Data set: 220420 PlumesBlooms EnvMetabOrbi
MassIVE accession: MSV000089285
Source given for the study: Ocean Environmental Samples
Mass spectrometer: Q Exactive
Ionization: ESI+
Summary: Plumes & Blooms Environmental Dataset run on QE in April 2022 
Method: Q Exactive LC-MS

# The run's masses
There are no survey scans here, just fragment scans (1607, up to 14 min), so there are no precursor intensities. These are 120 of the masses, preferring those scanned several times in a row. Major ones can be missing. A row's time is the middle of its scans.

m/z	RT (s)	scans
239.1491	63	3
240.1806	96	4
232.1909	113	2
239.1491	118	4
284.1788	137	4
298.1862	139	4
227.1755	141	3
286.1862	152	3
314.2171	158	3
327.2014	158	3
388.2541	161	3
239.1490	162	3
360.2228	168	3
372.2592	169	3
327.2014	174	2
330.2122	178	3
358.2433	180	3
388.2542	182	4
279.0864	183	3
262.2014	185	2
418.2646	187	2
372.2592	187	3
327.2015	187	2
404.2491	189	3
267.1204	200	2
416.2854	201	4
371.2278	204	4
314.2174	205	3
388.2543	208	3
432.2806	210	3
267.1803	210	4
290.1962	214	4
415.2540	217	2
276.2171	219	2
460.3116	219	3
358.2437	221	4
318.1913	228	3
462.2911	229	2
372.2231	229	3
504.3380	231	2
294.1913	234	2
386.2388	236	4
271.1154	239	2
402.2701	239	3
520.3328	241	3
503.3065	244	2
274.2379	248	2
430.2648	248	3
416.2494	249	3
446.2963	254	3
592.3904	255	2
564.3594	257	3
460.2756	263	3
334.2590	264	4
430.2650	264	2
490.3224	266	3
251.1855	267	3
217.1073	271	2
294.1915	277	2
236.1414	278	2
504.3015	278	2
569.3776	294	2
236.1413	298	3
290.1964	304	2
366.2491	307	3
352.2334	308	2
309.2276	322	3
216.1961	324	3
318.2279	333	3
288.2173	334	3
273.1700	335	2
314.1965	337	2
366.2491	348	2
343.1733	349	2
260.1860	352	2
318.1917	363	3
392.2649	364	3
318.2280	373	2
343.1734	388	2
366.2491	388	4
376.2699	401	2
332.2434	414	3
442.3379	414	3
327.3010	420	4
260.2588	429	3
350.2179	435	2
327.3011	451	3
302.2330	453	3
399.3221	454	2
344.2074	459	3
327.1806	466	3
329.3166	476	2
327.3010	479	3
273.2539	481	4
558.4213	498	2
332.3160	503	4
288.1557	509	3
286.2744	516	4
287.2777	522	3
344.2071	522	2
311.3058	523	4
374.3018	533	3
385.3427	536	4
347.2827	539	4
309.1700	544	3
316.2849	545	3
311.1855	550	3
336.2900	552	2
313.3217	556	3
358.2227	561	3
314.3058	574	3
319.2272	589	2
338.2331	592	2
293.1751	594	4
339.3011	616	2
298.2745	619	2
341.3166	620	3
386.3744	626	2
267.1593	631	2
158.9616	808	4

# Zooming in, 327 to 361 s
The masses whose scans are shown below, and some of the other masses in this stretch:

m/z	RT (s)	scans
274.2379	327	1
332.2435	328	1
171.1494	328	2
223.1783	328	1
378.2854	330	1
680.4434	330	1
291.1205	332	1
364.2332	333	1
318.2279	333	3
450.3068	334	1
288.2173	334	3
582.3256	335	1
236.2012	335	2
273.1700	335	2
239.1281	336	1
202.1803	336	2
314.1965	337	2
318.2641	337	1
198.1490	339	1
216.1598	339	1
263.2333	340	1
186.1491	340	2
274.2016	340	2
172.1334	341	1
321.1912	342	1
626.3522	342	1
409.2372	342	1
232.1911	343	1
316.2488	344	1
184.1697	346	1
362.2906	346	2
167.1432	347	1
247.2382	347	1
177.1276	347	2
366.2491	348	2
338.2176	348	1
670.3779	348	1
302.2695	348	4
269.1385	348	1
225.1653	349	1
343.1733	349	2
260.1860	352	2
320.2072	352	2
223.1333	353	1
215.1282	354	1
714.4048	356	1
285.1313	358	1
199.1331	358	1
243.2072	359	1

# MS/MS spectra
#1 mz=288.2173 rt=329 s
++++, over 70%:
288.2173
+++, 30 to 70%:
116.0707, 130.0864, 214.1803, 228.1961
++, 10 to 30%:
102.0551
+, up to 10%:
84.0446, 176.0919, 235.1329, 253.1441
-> Composition C15H30NO4+; not identified further. Estimated probability 1.00.
Peak formulas, by exact mass:
- 84.0446 C4H6NO+
- 102.0551 C4H8NO2+
- 116.0707 C5H10NO2+
- 130.0864 C6H12NO2+
- 176.0919 C7H14NO4+
- 214.1803 C12H24NO2+
- 228.1961 C13H26NO2+
- 288.2173 precursor

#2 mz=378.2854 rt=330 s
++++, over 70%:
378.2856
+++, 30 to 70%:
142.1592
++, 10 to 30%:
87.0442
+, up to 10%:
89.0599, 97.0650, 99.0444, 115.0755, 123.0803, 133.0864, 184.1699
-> Tentative composition C19H40NO6+. Estimated probability 0.68.
Peak formulas, by exact mass:
- 87.0442 C4H7O2+
- 89.0599 C4H9O2+
- 97.0650 C6H9O+
- 99.0444 C5H7O2+
- 115.0755 C6H11O2+
- 123.0803 C8H11O+
- 133.0864 C6H13O3+
- 142.1592 C9H20N+
- 184.1699 C11H22NO+
- 378.2856 precursor

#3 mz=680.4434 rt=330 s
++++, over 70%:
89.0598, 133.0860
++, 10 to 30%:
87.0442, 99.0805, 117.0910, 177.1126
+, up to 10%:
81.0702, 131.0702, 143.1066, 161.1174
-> C30H66NO15+; most likely C30H62O15 as [M+NH4]+. No structure assigned. Estimated probability 0.85. Class: Organooxygen compounds.
Peak formulas, by exact mass:
- 81.0702 C6H9+
- 87.0442 C4H7O2+
- 89.0598 C4H9O2+
- 99.0805 C6H11O+
- 117.0910 C6H13O2+
- 131.0702 C6H11O3+
- 133.0860 C6H13O3+
- 143.1066 C8H15O2+
- 161.1174 C8H17O3+
- 177.1126 C8H17O4+
Structure candidates for C30H62O15 [M+NH4]+, most likely first:
- CCOCCOCCOCCOCCOCCOCCOCCOCCOCCOCCOCCOCCOCCOCCO 0.43
- OCCOCCOCCOCCOCCOCCOCCCCOCCOCCOCCOCCOCCOCCOCCO 0.17
- other 0.40

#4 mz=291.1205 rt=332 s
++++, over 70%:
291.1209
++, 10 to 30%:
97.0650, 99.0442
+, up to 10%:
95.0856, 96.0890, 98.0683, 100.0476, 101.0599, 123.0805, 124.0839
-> Tentative composition C14H20NaO5+.

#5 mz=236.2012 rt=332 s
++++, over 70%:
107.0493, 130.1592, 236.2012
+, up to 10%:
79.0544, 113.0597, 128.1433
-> C15H26NO+; most likely C15H25NO as [M+H]+. No structure assigned. Estimated probability 0.99.
Peak formulas, by exact mass:
- 107.0493 C7H7O+
- 128.1433 C8H18N+
- 130.1592 C8H20N+
- 236.2012 precursor
Structure candidates for C15H25NO [M+H]+, most likely first:
- 2-[(dibutylamino)methyl]phenol, CCCCN(CCCC)Cc1ccccc1O 0.18
- 2-[(octylamino)methyl]phenol, CCCCCCCCNCc1ccccc1O 0.07
- 4-[(octylamino)methyl]phenol, CCCCCCCCNCc1ccc(O)cc1 0.04
- 2-[[bis(2-methylpropyl)amino]methyl]phenol, CC(C)CN(Cc1ccccc1O)CC(C)C 0.04
- 2-[(2-ethylhexylamino)methyl]phenol, CCCCC(CC)CNCc1ccccc1O 0.03
- other 0.64

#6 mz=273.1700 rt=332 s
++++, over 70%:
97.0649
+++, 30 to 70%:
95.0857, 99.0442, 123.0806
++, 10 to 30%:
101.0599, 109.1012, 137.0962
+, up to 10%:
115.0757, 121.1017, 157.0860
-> C14H25O5+; most likely C14H24O5 as [M+H]+. No structure assigned. Estimated probability 0.85.
Peak formulas, by exact mass:
- 95.0857 C7H11+
- 97.0649 C6H9O+
- 99.0442 C5H7O2+
- 101.0599 C5H9O2+
- 109.1012 C8H13+
- 115.0757 C6H11O2+
- 121.1017 C9H13+
- 123.0806 C8H11O+
- 137.0962 C9H13O+
- 157.0860 C8H13O3+

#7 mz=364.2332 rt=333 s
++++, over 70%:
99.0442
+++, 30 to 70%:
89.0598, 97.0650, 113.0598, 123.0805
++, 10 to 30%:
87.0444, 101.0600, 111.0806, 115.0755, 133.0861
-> C17H34NO7+; most likely C17H30O7 as [M+NH4]+. No structure assigned. Estimated probability 0.95.
Peak formulas, by exact mass:
- 87.0444 C4H7O2+
- 89.0598 C4H9O2+
- 97.0650 C6H9O+
- 99.0442 C5H7O2+
- 101.0600 C5H9O2+
- 111.0806 C7H11O+
- 113.0598 C6H9O2+
- 115.0755 C6H11O2+
- 123.0805 C8H11O+
- 133.0861 C6H13O3+

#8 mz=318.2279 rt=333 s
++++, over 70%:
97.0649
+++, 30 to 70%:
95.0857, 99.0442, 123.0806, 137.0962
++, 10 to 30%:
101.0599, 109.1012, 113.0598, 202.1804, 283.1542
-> Composition C16H32NO5+; not identified further. A better scan would help confirm this. Estimated probability 0.97.
Peak formulas, by exact mass:
- 95.0857 C7H11+
- 97.0649 C6H9O+
- 99.0442 C5H7O2+
- 101.0599 C5H9O2+
- 109.1012 C8H13+
- 113.0598 C6H9O2+
- 123.0806 C8H11O+
- 137.0962 C9H13O+
- 202.1804 C11H24NO2+

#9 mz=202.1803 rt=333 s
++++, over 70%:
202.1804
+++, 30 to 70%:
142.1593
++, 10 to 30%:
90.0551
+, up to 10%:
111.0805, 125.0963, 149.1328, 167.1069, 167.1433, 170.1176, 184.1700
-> Composition C11H24NO2+; not identified further. Estimated probability 1.00. Class: Carboxylic acids and derivatives.
Peak formulas, by exact mass:
- 90.0551 C3H8NO2+
- 142.1593 C9H20N+
- 149.1328 C11H17+
- 202.1804 precursor

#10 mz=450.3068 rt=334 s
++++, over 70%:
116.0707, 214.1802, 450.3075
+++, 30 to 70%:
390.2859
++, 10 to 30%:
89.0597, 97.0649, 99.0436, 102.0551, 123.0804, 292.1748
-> Precursor loses C2H4O2 to 390.2859. Ranked ion formulas (unconfirmed): C22H44NO8+, score 0.81. Under C22H44NO8+: peaks explained: 390.2859 C20H40NO6+, 292.1748 C13H26NO6+, 214.1802 C12H24NO2+, 123.0804 C8H11O+, 99.0436 C5H7O2+, 97.0649 C6H9O+, 89.0597 C4H9O2+. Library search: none.

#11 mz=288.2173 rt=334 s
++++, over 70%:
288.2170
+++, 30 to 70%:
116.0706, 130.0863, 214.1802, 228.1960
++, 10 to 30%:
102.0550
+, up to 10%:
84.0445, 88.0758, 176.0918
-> Composition C15H30NO4+; not identified further. Estimated probability 1.00.
Peak formulas, by exact mass:
- 84.0445 C4H6NO+
- 102.0550 C4H8NO2+
- 116.0706 C5H10NO2+
- 130.0863 C6H12NO2+
- 176.0918 C7H14NO4+
- 214.1802 C12H24NO2+
- 228.1960 C13H26NO2+
- 288.2170 precursor

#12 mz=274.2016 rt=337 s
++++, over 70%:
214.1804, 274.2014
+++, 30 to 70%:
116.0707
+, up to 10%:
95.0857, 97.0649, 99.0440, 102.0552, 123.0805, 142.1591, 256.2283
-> C14H28NO4+; most likely C14H27NO4 as [M+H]+. No structure assigned. Estimated probability 0.96. Class: Carboxylic acids and derivatives.
Peak formulas, by exact mass:
- 102.0552 C4H8NO2+
- 116.0707 C5H10NO2+
- 214.1804 C12H24NO2+
- 274.2014 precursor
Structure candidates for C14H27NO4 [M+H]+, most likely first:
- 3-[2-carboxyethyl(octyl)amino]propanoic acid, CCCCCCCCN(CCC(=O)O)CCC(=O)O 0.36
- 3-[2-carboxyethyl(2-ethylhexyl)amino]propanoic acid, CCCCC(CC)CN(CCC(=O)O)CCC(=O)O 0.18
- other 0.46

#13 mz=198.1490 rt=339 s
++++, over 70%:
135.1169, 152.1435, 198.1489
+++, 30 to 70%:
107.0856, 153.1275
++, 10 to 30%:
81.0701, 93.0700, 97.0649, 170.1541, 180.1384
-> Composition C11H20NO2+; not identified further. Estimated probability 1.00.
Peak formulas, by exact mass:
- 81.0701 C6H9+
- 93.0700 C7H9+
- 97.0649 C6H9O+
- 107.0856 C8H11+
- 135.1169 C10H15+
- 152.1435 C10H18N+
- 153.1275 C10H17O+
- 170.1541 C10H20NO+
- 180.1384 C11H18NO+
- 198.1489 precursor

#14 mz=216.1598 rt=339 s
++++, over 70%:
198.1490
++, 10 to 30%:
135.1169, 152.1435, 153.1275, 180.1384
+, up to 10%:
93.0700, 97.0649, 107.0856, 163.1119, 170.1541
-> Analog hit: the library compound | CCCC(C)CC(CN)CC(=O)O | [M+H]+ | delta +27.9949 | +CO. So [M+H]+ of C11H21NO3. The formula is firmer than the structure.
Peak formulas, by exact mass:
- 93.0700 C7H9+
- 97.0649 C6H9O+
- 107.0856 C8H11+
- 135.1169 C10H15+
- 152.1435 C10H18N+
- 153.1275 C10H17O+
- 163.1119 C11H15O+
- 170.1541 C10H20NO+
- 180.1384 C11H18NO+
- 198.1490 C11H20NO2+

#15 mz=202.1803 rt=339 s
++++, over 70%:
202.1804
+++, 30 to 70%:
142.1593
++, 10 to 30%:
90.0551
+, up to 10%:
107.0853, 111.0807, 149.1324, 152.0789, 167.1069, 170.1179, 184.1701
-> Composition C11H24NO2+; not identified further. Estimated probability 1.00. Class: Carboxylic acids and derivatives.
Peak formulas, by exact mass:
- 90.0551 C3H8NO2+
- 111.0807 C7H11O+
- 142.1593 C9H20N+
- 202.1804 precursor

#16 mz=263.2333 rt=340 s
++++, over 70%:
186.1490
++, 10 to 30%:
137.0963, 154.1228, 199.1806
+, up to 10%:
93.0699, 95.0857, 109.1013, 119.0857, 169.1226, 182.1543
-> Tentative composition C13H31N2O3+. This ion alone may not settle the call. Estimated probability 0.83.
Peak formulas, by exact mass:
- 95.0857 C7H11+
- 109.1013 C8H13+
- 119.0857 C9H11+
- 137.0963 C9H13O+
- 186.1490 C10H20NO2+
- 199.1806 C11H23N2O+

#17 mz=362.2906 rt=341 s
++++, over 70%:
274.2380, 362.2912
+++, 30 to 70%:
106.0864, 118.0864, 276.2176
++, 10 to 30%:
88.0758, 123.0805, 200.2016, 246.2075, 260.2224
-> Composition C19H40NO5+; not identified further. Estimated probability 0.98.
Peak formulas, by exact mass:
- 88.0758 C4H10NO+
- 106.0864 C4H12NO2+
- 118.0864 C5H12NO2+
- 123.0805 C8H11O+
- 200.2016 C12H26NO+
- 246.2075 C13H28NO3+
- 260.2224 C14H30NO3+
- 274.2380 C15H32NO3+
- 276.2176 C14H30NO4+
- 362.2912 precursor

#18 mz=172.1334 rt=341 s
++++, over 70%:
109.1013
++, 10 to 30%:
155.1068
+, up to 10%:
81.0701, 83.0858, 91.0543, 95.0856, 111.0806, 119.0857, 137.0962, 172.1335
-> C9H18NO2+; most likely C9H14O2 as [M+NH4]+. No structure assigned. Estimated probability 0.83.
Peak formulas, by exact mass:
- 81.0701 C6H9+
- 83.0858 C6H11+
- 95.0856 C7H11+
- 109.1013 C8H13+
- 111.0806 C7H11O+
- 119.0857 C9H11+
- 137.0962 C9H13O+
- 155.1068 C9H15O2+
- 172.1335 precursor

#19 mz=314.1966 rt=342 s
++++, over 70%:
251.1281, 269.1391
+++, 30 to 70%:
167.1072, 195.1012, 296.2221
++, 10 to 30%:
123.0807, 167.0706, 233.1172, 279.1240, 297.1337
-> C16H28NO5+; most likely C16H24O5 as [M+NH4]+. No structure assigned. Estimated probability 0.91.
Peak formulas, by exact mass:
- 123.0807 C8H11O+
- 167.0706 C9H11O3+
- 167.1072 C10H15O2+
- 195.1012 C11H15O3+
- 233.1172 C14H17O3+
- 251.1281 C14H19O4+
- 269.1391 C14H21O5+

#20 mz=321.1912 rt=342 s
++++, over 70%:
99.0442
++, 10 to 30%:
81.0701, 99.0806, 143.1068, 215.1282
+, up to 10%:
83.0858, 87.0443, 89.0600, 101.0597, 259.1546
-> C15H29O7+; most likely C15H28O7 as [M+H]+. No structure assigned. Estimated probability 0.88.
Peak formulas, by exact mass:
- 81.0701 C6H9+
- 87.0443 C4H7O2+
- 89.0600 C4H9O2+
- 99.0442 C5H7O2+
- 99.0806 C6H11O+
- 143.1068 C8H15O2+
- 215.1282 C11H19O4+
- 259.1546 C13H23O5+

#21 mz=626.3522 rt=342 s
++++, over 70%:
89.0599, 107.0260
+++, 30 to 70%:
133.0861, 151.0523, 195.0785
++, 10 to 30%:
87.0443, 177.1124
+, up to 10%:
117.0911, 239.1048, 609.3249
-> C26H57ClNO13+; most likely C26H53ClO13 as [M+NH4]+. No structure assigned. Estimated probability 0.98. Class: Organooxygen compounds.
Peak formulas, by exact mass:
- 87.0443 C4H7O2+
- 89.0599 C4H9O2+
- 107.0260 C4H8ClO+
- 133.0861 C6H13O3+
- 151.0523 C6H12ClO2+
- 177.1124 C8H17O4+
- 195.0785 C8H16ClO3+
- 609.3249 C26H54ClO13+
Structure candidates for C26H53ClO13 [M+NH4]+, most likely first:
- OCCOCCOCCOCCOCCOCCOCCOCCOCCOCCOCCOCCOCCCl 0.43
- other 0.57

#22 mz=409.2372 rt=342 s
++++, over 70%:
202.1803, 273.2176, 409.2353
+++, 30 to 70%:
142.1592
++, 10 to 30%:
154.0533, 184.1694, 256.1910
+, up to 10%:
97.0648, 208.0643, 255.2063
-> By mass alone: 142.1592 C9H20N+. Ranked ion formulas (unconfirmed): C18H37N2O6S+, score 0.11. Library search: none.

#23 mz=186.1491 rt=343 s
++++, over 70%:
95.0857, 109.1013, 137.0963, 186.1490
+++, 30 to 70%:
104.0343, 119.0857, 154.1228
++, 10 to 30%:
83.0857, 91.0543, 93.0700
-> Composition C10H20NO2+; not identified further. Estimated probability 1.00.
Peak formulas, by exact mass:
- 83.0857 C6H11+
- 91.0543 C7H7+
- 93.0700 C7H9+
- 95.0857 C7H11+
- 109.1013 C8H13+
- 119.0857 C9H11+
- 137.0963 C9H13O+
- 154.1228 C9H16NO+
- 186.1490 precursor

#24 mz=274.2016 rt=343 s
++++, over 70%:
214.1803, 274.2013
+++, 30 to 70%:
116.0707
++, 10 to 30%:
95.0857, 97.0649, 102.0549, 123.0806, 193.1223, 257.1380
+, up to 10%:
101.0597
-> C14H28NO4+; most likely C14H27NO4 as [M+H]+. No structure assigned. Estimated probability 0.79.
Peak formulas, by exact mass:
- 95.0857 C7H11+
- 97.0649 C6H9O+
- 101.0597 C5H9O2+
- 102.0549 C4H8NO2+
- 116.0707 C5H10NO2+
- 123.0806 C8H11O+
- 193.1223 C12H17O2+
- 214.1803 C12H24NO2+
- 274.2013 precursor
Structure candidates for C14H27NO4 [M+H]+, most likely first:
- CCCCCC(CC)NC(C(=O)O)C(C)OC(C)=O 0.11
- other 0.89

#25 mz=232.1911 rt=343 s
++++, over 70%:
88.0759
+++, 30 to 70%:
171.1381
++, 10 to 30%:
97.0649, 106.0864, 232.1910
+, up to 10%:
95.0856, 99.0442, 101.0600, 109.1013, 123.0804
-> C12H26NO3+; most likely C12H25NO3 as [M+H]+. No structure assigned. Estimated probability 0.97. Class: Fatty Acyls.
Peak formulas, by exact mass:
- 88.0759 C4H10NO+
- 95.0856 C7H11+
- 97.0649 C6H9O+
- 99.0442 C5H7O2+
- 106.0864 C4H12NO2+
- 109.1013 C8H13+
- 171.1381 C10H19O2+
- 232.1910 precursor
Structure candidates for C12H25NO3 [M+H]+, most likely first:
- N,N-bis(2-hydroxyethyl)octanamide, CCCCCCCC(=O)N(CCO)CCO 0.41
- 2-(2-hydroxyethylamino)ethyl octanoate, CCCCCCCC(=O)OCCNCCO 0.20
- other 0.39

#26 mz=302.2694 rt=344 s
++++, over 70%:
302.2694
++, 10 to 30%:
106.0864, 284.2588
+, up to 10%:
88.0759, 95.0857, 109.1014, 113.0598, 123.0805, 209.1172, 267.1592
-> Composition C17H36NO3+; not identified further. Estimated probability 1.00.
Peak formulas, by exact mass:
- 88.0759 C4H10NO+
- 95.0857 C7H11+
- 106.0864 C4H12NO2+
- 109.1014 C8H13+
- 113.0598 C6H9O2+
- 123.0805 C8H11O+
- 284.2588 C17H34NO2+
- 302.2694 precursor

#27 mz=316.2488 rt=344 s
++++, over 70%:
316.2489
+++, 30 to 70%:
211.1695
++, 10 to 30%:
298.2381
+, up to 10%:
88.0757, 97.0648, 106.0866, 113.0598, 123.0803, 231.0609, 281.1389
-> Composition C17H34NO4+; not identified further. Estimated probability 0.97.
Peak formulas, by exact mass:
- 88.0757 C4H10NO+
- 97.0648 C6H9O+
- 106.0866 C4H12NO2+
- 113.0598 C6H9O2+
- 123.0803 C8H11O+
- 211.1695 C13H23O2+
- 298.2381 C17H32NO3+
- 316.2489 precursor

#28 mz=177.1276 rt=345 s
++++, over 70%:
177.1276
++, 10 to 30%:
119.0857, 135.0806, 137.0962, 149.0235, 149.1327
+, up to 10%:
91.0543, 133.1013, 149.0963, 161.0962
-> Composition C12H17O+; not identified further. Estimated probability 0.98.
Peak formulas, by exact mass:
- 91.0543 C7H7+
- 119.0857 C9H11+
- 133.1013 C10H13+
- 135.0806 C9H11O+
- 137.0962 C9H13O+
- 149.0963 C10H13O+
- 149.1327 C11H17+
- 161.0962 C11H13O+
- 177.1276 precursor

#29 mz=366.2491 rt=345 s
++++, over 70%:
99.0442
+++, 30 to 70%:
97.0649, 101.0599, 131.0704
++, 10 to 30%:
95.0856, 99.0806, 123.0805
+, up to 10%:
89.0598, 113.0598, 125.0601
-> C17H36NO7+; most likely C17H32O7 as [M+NH4]+. No structure assigned. Estimated probability 0.96.
Peak formulas, by exact mass:
- 89.0598 C4H9O2+
- 95.0856 C7H11+
- 97.0649 C6H9O+
- 99.0442 C5H7O2+
- 99.0806 C6H11O+
- 101.0599 C5H9O2+
- 113.0598 C6H9O2+
- 123.0805 C8H11O+
- 125.0601 C7H9O2+
- 131.0704 C6H11O3+

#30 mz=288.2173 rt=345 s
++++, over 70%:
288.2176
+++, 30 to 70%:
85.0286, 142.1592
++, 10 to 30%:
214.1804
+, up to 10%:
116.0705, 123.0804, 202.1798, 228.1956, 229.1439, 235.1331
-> Composition C15H30NO4+; not identified further. Estimated probability 0.91.
Peak formulas, by exact mass:
- 85.0286 C4H5O2+
- 116.0705 C5H10NO2+
- 123.0804 C8H11O+
- 142.1592 C9H20N+
- 202.1798 C11H24NO2+
- 214.1804 C12H24NO2+
- 228.1956 C13H26NO2+
- 229.1439 C12H21O4+
- 288.2176 precursor

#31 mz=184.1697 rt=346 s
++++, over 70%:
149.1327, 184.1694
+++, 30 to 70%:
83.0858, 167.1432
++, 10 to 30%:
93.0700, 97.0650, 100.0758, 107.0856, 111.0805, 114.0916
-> Composition C11H22NO+; not identified further. Estimated probability 1.00.
Peak formulas, by exact mass:
- 83.0858 C6H11+
- 93.0700 C7H9+
- 97.0650 C6H9O+
- 100.0758 C5H10NO+
- 107.0856 C8H11+
- 111.0805 C7H11O+
- 114.0916 C6H12NO+
- 149.1327 C11H17+
- 167.1432 C11H19O+
- 184.1694 precursor

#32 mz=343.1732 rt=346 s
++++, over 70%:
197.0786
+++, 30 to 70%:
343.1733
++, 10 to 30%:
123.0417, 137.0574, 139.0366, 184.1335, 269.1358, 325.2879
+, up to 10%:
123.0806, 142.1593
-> Tentative composition C15H28NaO7+. Estimated probability 0.51.
Peak formulas, by exact mass:
- 123.0417 C5H8NaO2+
- 123.0806 C8H11O+
- 137.0574 C6H10NaO2+
- 139.0366 C5H8NaO3+
- 197.0786 C8H14NaO4+
- 269.1358 C12H22NaO5+
- 343.1733 precursor

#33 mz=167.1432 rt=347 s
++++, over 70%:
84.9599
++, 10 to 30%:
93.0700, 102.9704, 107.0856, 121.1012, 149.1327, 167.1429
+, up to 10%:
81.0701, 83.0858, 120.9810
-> Composition C11H19O+; not identified further. Possibly formed in the source.

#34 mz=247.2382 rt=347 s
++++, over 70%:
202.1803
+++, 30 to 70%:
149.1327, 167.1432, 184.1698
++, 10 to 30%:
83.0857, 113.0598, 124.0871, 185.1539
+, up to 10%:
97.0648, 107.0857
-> Precursor loses C2H7N to 202.1803. By mass alone: 83.0857 C6H11+. Ranked ion formulas (unconfirmed): C13H31N2O2+, score 0.09. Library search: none.

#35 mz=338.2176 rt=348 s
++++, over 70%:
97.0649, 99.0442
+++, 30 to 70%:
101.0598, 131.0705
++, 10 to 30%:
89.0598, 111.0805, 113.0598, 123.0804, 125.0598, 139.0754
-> C15H32NO7+; most likely C15H28O7 as [M+NH4]+. No structure assigned. Estimated probability 0.90.
Peak formulas, by exact mass:
- 89.0598 C4H9O2+
- 97.0649 C6H9O+
- 99.0442 C5H7O2+
- 101.0598 C5H9O2+
- 111.0805 C7H11O+
- 113.0598 C6H9O2+
- 123.0804 C8H11O+
- 125.0598 C7H9O2+
- 131.0705 C6H11O3+
- 139.0754 C8H11O2+

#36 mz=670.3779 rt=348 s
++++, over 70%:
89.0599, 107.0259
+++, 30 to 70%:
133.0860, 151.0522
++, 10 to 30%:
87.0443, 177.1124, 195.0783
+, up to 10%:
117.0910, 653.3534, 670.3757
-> C28H61ClNO14+; most likely C28H57ClO14 as [M+NH4]+. No structure assigned. Estimated probability 0.97. Class: Organooxygen compounds.
Peak formulas, by exact mass:
- 87.0443 C4H7O2+
- 89.0599 C4H9O2+
- 107.0259 C4H8ClO+
- 117.0910 C6H13O2+
- 133.0860 C6H13O3+
- 151.0522 C6H12ClO2+
- 177.1124 C8H17O4+
- 195.0783 C8H16ClO3+
- 670.3757 precursor
Structure candidates for C28H57ClO14 [M+NH4]+, most likely first:
- OCCOCCOCCOCCOCCOCCOCCOCCOCCOCCOCCOCCOCCOCCCl 0.47
- other 0.53

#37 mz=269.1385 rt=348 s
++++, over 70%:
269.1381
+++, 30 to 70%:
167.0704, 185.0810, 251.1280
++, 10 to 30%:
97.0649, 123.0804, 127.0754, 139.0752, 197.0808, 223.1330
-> Composition C14H21O5+; not identified further. Estimated probability 1.00.
Peak formulas, by exact mass:
- 97.0649 C6H9O+
- 123.0804 C8H11O+
- 127.0754 C7H11O2+
- 139.0752 C8H11O2+
- 167.0704 C9H11O3+
- 185.0810 C9H13O4+
- 197.0808 C10H13O4+
- 223.1330 C13H19O3+
- 251.1280 C14H19O4+
- 269.1381 precursor

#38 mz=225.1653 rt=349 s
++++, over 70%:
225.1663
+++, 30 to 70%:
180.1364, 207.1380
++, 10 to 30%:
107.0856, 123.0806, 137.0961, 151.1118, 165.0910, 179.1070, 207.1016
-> By mass alone: 107.0856 C8H11+. No confident formula. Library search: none.

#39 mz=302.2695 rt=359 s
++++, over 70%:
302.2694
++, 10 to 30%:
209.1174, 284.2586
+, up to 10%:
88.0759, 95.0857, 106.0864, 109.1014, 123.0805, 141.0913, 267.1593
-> Composition C17H36NO3+; not identified further. Estimated probability 1.00.
Peak formulas, by exact mass:
- 88.0759 C4H10NO+
- 95.0857 C7H11+
- 106.0864 C4H12NO2+
- 109.1014 C8H13+
- 123.0805 C8H11O+
- 141.0913 C8H13O2+
- 284.2586 C17H34NO2+
- 302.2694 precursor

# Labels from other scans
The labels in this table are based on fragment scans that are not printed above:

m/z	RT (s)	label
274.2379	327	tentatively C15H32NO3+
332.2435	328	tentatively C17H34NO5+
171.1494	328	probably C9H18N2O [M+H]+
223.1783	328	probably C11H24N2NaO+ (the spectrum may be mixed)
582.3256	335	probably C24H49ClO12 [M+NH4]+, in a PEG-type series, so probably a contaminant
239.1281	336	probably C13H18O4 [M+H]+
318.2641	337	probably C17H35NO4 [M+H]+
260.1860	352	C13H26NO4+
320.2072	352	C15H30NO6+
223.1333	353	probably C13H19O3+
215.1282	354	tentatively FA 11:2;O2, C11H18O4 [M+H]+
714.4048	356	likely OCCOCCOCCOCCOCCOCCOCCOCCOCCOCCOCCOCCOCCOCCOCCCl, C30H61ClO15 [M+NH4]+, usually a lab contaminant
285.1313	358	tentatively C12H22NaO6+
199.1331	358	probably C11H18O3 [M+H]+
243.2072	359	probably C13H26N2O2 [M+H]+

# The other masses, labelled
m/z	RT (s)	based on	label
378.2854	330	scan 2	tentatively C19H40NO6+
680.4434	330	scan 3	probably C30H62O15 [M+NH4]+, in a PEG-type series, so probably a contaminant
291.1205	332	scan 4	tentatively C14H20NaO5+
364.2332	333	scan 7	probably C17H30O7 [M+NH4]+
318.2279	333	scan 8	probably C16H32NO5+
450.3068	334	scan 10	not assigned
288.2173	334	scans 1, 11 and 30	C15H30NO4+
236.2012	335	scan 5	probably C15H25NO [M+H]+
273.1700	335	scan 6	probably C14H24O5 [M+H]+
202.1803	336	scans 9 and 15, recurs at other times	C11H24NO2+ (perhaps background, or a peak's tail)
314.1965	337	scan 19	probably C16H24O5 [M+NH4]+
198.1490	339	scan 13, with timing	probably [M+H-H2O]+ of the molecule that gives 216.1598 (C11H21NO3)
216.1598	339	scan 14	probably C11H21NO3 [M+H]+
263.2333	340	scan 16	tentatively C13H31N2O3+
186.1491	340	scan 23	C10H20NO2+
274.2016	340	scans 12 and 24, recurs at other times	probably C14H27NO4 [M+H]+ (perhaps background, or a peak's tail)
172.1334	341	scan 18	probably C9H14O2 [M+NH4]+
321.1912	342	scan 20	probably C15H28O7 [M+H]+
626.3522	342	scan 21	probably C26H53ClO13 [M+NH4]+, in a PEG-type series, so probably a contaminant
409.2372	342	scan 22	not assigned
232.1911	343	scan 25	probably C12H25NO3 [M+H]+
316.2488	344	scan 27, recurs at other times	C17H34NO4+ (perhaps background, or a peak's tail)
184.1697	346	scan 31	C11H22NO+
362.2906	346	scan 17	C19H40NO5+
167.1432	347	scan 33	probably C11H19O+
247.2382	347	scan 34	not assigned
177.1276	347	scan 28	C12H17O+
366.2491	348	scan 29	probably C17H32O7 [M+NH4]+
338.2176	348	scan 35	probably C15H28O7 [M+NH4]+
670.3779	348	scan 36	probably C28H57ClO14 [M+NH4]+, in a PEG-type series, so probably a contaminant
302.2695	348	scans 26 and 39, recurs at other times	C17H36NO3+ (perhaps background, or a peak's tail)
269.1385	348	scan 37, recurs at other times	C14H21O5+ (perhaps background, or a peak's tail)
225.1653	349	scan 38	not assigned
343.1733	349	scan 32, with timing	probably [M+Na]+ of the molecule that gives 338.2176 (C15H28O7)

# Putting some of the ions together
- At 339 s, 2 masses probably come from one molecule, C11H21NO3: 216.1598 [M+H]+ and 198.1490 [M+H-H2O]+.
- At 348 s, 2 masses probably come from one molecule, C15H28O7: 338.2176 [M+NH4]+ and 343.1733 [M+Na]+.